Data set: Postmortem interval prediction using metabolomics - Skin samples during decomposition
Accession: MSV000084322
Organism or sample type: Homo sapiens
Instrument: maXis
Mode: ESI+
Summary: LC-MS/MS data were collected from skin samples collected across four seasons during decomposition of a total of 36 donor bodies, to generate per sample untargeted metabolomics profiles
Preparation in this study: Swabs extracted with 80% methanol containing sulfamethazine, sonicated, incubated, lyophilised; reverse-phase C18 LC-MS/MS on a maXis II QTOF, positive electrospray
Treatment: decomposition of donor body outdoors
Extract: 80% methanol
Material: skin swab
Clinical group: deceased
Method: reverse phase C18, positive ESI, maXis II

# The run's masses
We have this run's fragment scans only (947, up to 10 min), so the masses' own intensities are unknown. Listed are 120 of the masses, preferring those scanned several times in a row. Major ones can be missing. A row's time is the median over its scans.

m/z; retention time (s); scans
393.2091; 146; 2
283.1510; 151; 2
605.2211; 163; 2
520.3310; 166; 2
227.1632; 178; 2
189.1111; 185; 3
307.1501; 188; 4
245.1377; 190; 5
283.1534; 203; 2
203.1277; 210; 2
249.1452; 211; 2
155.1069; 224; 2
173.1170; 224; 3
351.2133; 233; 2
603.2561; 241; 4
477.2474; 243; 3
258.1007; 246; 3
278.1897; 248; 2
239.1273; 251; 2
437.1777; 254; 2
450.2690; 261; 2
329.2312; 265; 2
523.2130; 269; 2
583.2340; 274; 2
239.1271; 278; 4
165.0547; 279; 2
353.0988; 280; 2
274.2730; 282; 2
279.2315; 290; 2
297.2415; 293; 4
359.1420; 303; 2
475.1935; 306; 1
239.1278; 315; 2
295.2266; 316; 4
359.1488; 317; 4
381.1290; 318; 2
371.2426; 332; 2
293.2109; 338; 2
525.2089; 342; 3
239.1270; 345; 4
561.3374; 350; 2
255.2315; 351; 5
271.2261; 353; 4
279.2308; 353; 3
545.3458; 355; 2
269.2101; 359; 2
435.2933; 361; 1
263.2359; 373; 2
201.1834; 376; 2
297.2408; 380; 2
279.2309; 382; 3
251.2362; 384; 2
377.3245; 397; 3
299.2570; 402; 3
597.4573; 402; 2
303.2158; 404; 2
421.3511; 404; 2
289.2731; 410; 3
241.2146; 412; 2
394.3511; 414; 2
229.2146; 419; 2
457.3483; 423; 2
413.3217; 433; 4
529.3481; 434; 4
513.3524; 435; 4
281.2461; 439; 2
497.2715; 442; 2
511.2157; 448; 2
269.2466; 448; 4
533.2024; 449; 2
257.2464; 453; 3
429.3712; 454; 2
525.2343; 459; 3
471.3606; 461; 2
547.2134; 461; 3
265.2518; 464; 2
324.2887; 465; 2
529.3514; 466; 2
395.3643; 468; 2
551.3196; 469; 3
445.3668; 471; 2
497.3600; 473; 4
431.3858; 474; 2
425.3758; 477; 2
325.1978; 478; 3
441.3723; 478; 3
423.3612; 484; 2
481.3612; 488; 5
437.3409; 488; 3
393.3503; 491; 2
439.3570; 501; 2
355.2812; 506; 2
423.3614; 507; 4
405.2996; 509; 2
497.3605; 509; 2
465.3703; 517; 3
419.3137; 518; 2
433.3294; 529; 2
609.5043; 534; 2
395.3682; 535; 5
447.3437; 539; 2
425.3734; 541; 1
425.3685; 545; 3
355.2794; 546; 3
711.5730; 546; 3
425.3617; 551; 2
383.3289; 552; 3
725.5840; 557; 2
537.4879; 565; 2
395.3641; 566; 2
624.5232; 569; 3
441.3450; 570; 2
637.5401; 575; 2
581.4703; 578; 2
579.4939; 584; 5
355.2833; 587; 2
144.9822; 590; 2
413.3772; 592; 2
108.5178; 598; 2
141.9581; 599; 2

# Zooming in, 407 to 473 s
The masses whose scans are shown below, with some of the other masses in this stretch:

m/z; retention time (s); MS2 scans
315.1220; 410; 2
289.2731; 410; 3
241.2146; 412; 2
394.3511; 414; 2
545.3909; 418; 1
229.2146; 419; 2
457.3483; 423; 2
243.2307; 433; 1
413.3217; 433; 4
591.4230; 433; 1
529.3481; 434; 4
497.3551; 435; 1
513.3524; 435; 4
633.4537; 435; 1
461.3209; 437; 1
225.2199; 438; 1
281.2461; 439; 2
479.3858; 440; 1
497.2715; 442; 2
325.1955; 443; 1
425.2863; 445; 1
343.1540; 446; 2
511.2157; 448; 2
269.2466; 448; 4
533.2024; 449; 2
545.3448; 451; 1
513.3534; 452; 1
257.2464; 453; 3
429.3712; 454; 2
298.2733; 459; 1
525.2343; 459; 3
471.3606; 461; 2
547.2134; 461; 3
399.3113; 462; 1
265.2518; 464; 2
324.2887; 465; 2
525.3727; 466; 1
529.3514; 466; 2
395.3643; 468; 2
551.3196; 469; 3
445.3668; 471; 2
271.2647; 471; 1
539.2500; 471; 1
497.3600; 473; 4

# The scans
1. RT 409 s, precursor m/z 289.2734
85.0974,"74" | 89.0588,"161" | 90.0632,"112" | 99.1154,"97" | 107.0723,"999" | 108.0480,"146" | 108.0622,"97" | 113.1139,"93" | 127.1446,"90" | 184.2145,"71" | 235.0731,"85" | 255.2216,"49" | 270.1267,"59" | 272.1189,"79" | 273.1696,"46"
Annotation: Composition C17H37O3+; not identified further. A better scan would help confirm this. Some main peaks are unassigned, so the spectrum may be mixed.

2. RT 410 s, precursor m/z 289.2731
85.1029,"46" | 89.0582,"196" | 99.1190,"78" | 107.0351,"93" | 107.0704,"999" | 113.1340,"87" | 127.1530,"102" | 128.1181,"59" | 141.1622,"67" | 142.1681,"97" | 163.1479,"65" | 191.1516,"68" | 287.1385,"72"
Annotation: Ion C17H37O3+, likely [M+H]+ of C17H36O3; structure open.
Assigned peaks: m/z 141.1622 C10H21+ | m/z 113.1340 C8H17+ | m/z 107.0704 C4H11O3+ | m/z 85.1029 C6H13+
Chance of each structure for C17H36O3 [M+H]+: 2-(2-tridecoxyethoxy)ethanol, CCCCCCCCCCCCCOCCOCCO, p=0.11 | other, p=0.89

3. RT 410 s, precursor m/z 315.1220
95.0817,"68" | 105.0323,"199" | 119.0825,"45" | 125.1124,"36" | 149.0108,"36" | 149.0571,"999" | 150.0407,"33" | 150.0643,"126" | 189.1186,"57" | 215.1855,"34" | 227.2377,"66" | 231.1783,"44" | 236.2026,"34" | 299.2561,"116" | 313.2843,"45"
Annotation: Composition C18H19O5+; not identified further. A better scan would help confirm this. Some main peaks are unassigned, so the spectrum may be mixed.

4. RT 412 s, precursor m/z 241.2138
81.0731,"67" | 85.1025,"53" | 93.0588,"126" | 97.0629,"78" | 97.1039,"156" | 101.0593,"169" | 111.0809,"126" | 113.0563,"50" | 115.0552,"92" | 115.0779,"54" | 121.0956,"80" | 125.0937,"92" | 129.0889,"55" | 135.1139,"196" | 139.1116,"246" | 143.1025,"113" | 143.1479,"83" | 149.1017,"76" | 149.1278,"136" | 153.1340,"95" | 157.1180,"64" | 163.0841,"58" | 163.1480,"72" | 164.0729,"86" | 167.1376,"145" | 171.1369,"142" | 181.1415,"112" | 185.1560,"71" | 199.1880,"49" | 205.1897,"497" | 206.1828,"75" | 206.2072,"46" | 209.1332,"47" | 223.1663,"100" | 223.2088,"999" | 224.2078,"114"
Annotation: Composition C15H29O2+; not identified further. A better scan would help confirm this. Some main peaks are unassigned, so the spectrum may be mixed.

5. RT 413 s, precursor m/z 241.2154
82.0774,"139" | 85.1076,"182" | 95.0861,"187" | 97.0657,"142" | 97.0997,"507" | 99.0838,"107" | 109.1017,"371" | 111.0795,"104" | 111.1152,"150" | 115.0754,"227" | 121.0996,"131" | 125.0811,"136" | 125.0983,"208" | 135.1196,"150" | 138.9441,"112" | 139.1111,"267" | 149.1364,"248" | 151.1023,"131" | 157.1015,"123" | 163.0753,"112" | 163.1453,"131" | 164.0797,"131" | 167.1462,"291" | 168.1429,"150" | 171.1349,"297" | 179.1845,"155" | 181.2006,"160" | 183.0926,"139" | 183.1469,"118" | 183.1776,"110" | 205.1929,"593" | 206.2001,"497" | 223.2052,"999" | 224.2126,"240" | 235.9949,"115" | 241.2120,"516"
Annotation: Neutral losses: H2O to 223.2052. Ranked ion formulas (unconfirmed): C15H29O2+, score 0.90. Assuming C15H29O2+: fragment formulas: 223.2052 C15H27O+, 205.1929 C15H25+, 139.1111 C9H15O+, 121.0996 C9H13+, 115.0754 C6H11O2+, 111.1152 C8H15+, 111.0795 C7H11O+, 109.1017 C8H13+, 97.0997 C7H13+, 97.0657 C6H9O+, 95.0861 C7H11+. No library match.

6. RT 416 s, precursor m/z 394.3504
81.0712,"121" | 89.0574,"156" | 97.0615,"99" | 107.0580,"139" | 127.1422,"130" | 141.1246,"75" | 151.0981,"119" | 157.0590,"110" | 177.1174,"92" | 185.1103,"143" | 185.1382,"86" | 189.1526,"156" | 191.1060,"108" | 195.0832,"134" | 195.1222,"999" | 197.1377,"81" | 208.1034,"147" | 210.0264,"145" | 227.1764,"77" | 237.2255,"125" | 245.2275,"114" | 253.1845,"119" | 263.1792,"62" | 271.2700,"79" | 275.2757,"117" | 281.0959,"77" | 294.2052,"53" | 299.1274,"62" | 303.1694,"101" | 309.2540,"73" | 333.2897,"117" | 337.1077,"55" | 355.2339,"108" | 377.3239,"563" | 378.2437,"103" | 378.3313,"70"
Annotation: Ion C21H48NO5+, likely [M+NH4]+ of C21H44O5; structure open. A better scan would help confirm this.
Assigned peaks: m/z 377.3239 C21H45O5+ (NH3 lost) | m/z 275.2757 C20H35+ | m/z 195.1222 C8H19O5+ | m/z 151.0981 C6H15O4+ | m/z 81.0712 C6H9+
Chance of each structure for C21H44O5 [M+NH4]+: 2-[2-[2-(2-tridecoxyethoxy)ethoxy]ethoxy]ethanol, CCCCCCCCCCCCCOCCOCCOCCOCCO, p=0.21 | 2-[2-[2-[2-(11-methyldodecoxy)ethoxy]ethoxy]ethoxy]ethanol, CC(C)CCCCCCCCCCOCCOCCOCCOCCO, p=0.09 | CCCCCCCCCC(C)CCOCCOCCOCCOCCO (in silico), p=0.03 | other, p=0.67

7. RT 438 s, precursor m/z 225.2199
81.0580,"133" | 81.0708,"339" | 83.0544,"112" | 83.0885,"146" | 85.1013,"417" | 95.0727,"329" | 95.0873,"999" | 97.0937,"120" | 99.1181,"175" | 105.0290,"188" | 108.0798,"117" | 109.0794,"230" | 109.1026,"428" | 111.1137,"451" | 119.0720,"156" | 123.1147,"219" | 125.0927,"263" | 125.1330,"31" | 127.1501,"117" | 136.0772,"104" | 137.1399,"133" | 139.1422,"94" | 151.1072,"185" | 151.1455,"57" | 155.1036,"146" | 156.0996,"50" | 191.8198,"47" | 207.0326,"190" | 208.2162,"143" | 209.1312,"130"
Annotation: Small ions: 85.1013 C6H13+, 81.0708 C6H9+. Formula: undetermined. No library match.

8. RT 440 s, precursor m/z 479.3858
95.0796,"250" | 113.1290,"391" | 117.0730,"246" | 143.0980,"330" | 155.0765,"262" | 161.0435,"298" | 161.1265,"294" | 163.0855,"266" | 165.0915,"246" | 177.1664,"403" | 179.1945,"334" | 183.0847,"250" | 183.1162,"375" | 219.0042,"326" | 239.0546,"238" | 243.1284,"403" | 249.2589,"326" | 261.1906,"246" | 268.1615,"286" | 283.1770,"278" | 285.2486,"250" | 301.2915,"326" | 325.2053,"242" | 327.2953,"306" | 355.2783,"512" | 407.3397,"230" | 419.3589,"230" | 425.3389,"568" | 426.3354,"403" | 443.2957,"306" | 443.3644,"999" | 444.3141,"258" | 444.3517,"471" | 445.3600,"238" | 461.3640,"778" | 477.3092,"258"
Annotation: Neutral losses: H2O + NH3 to 444.3517, 2 H2O to 443.3644. Formula: undetermined. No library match.

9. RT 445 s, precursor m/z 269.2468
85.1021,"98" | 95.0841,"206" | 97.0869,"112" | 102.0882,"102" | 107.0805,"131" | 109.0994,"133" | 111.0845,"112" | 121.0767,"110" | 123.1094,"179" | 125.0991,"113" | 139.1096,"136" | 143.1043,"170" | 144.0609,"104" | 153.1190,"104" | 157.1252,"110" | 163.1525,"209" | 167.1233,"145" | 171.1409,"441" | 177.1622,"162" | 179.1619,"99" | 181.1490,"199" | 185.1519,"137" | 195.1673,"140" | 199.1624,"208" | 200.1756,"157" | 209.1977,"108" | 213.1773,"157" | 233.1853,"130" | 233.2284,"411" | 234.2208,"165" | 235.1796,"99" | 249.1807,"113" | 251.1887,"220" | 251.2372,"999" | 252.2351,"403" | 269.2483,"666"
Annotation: Best ion formula, uncertain: C17H33O2+. Some main peaks are unassigned, so the spectrum may be mixed.

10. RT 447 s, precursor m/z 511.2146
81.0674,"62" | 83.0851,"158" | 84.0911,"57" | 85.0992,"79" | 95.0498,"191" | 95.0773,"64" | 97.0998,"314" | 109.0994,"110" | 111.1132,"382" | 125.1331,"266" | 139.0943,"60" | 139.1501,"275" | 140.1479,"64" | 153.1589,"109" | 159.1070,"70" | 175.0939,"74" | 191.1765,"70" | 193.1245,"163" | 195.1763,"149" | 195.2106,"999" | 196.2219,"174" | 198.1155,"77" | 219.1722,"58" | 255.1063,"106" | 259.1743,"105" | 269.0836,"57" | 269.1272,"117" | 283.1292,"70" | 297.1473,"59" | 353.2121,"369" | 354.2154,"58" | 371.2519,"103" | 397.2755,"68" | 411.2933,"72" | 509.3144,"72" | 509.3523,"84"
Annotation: Small ions: 125.1331 C9H17+, 97.0998 C7H13+, 83.0851 C6H11+. Formula: undetermined. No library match.

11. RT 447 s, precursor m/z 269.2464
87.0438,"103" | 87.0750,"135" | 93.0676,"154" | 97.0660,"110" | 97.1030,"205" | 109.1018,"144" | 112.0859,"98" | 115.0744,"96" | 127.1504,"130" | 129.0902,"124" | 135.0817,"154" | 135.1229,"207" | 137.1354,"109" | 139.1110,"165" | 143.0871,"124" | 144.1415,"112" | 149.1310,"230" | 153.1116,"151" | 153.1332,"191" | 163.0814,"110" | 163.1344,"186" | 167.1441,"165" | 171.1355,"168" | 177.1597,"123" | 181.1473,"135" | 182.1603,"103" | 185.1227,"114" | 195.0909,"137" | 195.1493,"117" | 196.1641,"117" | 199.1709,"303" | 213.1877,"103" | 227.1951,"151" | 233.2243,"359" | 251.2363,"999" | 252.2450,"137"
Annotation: Tentatively the lipid FA 17:1 (C17H32O2, [M+H]+).

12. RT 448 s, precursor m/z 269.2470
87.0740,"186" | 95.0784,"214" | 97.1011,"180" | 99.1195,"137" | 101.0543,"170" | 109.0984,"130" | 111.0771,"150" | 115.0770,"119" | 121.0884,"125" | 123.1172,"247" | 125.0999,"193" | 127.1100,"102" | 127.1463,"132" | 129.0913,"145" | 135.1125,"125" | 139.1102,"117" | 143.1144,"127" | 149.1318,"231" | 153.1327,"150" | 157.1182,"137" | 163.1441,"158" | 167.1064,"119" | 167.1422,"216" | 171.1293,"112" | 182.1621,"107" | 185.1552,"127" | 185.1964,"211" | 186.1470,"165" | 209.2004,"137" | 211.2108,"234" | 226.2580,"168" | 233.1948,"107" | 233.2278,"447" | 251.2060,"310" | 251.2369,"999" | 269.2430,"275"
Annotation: Best ion formula, uncertain: C17H33O2+. Some main peaks are unassigned, so the spectrum may be mixed.

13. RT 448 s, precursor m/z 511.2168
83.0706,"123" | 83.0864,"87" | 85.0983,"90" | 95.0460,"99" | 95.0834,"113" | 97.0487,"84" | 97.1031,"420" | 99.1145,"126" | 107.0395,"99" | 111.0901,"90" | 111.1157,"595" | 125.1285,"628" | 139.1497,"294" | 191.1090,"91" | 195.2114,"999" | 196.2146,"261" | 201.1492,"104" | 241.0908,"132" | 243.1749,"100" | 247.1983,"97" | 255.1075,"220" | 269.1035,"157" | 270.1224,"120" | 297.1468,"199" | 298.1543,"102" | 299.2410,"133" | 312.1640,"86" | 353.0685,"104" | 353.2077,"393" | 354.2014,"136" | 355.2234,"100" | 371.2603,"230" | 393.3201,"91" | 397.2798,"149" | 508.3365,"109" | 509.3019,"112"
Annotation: Small ions: 139.1497 C10H19+, 111.1157 C8H15+, 83.0864 C6H11+. Formula: undetermined. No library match.

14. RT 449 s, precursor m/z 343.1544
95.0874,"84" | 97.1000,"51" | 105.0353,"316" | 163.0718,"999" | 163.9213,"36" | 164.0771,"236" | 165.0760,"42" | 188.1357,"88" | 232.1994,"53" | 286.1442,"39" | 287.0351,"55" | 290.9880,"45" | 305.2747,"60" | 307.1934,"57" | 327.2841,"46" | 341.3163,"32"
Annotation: Composition C20H23O5+; not identified further. A better scan would help confirm this. Some main peaks are unassigned, so the spectrum may be mixed.

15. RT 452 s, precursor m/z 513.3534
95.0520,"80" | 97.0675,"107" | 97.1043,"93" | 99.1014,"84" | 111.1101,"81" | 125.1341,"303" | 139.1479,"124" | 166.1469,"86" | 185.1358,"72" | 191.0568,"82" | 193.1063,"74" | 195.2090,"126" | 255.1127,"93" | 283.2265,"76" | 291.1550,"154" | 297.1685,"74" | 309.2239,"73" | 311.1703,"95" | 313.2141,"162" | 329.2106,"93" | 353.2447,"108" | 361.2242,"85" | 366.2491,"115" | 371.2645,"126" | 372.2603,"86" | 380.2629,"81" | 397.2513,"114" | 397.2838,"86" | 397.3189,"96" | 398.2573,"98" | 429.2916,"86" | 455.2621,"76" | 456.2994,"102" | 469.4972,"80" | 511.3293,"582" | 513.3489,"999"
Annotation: Small ions: 139.1479 C10H19+, 125.1341 C9H17+. Formula: undetermined. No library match.

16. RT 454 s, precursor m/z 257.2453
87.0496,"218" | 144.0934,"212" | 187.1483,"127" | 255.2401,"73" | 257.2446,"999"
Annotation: Best ion formula, uncertain: C16H33O2+. A better scan would help confirm this.

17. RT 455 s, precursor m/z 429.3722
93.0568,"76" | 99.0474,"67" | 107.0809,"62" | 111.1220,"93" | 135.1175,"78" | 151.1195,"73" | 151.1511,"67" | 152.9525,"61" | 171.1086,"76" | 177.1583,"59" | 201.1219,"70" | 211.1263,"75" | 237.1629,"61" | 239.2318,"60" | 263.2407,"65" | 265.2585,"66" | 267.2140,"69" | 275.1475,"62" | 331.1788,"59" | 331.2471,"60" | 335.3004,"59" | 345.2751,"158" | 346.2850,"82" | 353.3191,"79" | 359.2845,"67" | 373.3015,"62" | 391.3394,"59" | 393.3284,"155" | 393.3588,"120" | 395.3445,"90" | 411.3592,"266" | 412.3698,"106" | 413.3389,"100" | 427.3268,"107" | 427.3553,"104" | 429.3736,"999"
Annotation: Best ion formula, uncertain: C29H49O2+.

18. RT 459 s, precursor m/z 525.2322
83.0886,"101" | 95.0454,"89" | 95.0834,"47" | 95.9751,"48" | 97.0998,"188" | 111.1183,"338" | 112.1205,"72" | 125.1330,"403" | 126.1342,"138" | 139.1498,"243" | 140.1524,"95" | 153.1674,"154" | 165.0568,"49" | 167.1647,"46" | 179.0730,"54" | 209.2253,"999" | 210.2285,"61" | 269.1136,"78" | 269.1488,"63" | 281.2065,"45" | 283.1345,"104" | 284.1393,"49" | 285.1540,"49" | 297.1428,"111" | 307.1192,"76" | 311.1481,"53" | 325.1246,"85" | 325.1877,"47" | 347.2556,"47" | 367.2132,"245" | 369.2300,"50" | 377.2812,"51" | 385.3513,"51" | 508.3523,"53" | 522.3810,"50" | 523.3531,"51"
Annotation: Small ions: 139.1498 C10H19+, 125.1330 C9H17+, 111.1183 C8H15+, 97.0998 C7H13+. Formula: undetermined. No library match.

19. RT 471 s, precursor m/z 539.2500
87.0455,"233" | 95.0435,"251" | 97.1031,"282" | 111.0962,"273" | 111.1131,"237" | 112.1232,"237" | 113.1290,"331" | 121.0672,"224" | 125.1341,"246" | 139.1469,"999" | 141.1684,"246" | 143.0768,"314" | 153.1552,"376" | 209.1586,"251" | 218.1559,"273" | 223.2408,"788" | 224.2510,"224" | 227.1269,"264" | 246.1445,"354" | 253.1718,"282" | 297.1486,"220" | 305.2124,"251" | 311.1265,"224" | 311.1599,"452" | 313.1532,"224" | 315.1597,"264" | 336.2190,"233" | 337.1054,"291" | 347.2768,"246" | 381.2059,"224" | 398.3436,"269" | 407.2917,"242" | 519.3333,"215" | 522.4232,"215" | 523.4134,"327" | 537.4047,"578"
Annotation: Small ions: 139.1469 C10H19+, 125.1341 C9H17+, 87.0455 C4H7O2+. Formula: undetermined. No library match.

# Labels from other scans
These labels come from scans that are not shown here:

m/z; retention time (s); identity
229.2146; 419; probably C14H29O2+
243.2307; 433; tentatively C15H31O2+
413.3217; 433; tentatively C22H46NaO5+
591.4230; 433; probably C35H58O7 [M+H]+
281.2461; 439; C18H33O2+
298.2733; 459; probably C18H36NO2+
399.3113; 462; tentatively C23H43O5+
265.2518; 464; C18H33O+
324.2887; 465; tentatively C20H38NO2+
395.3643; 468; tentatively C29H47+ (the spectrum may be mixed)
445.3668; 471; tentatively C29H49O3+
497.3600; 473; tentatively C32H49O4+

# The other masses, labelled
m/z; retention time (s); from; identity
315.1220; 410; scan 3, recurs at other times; probably C18H19O5+ (the spectrum may be mixed) (perhaps background, or a peak's tail)
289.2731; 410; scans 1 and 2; probably C17H36O3 [M+H]+
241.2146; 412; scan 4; probably C15H29O2+ (the spectrum may be mixed)
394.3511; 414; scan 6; probably C21H44O5 [M+NH4]+
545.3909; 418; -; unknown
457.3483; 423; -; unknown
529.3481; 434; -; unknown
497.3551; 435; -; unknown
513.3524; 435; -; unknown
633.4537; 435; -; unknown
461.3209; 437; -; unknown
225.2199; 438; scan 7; unknown
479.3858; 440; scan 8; unknown
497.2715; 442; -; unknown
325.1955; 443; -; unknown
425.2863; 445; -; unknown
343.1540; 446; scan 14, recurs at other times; probably C20H23O5+ (the spectrum may be mixed) (perhaps background, or a peak's tail)
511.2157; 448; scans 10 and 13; unknown
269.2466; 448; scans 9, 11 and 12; tentatively FA 17:1, C17H32O2 [M+H]+
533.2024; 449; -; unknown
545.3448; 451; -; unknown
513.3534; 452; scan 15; unknown
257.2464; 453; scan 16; tentatively C16H33O2+
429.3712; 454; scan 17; tentatively C29H49O2+
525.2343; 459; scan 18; unknown
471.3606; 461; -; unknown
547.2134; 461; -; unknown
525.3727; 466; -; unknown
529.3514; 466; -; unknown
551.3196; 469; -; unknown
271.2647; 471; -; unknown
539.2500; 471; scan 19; unknown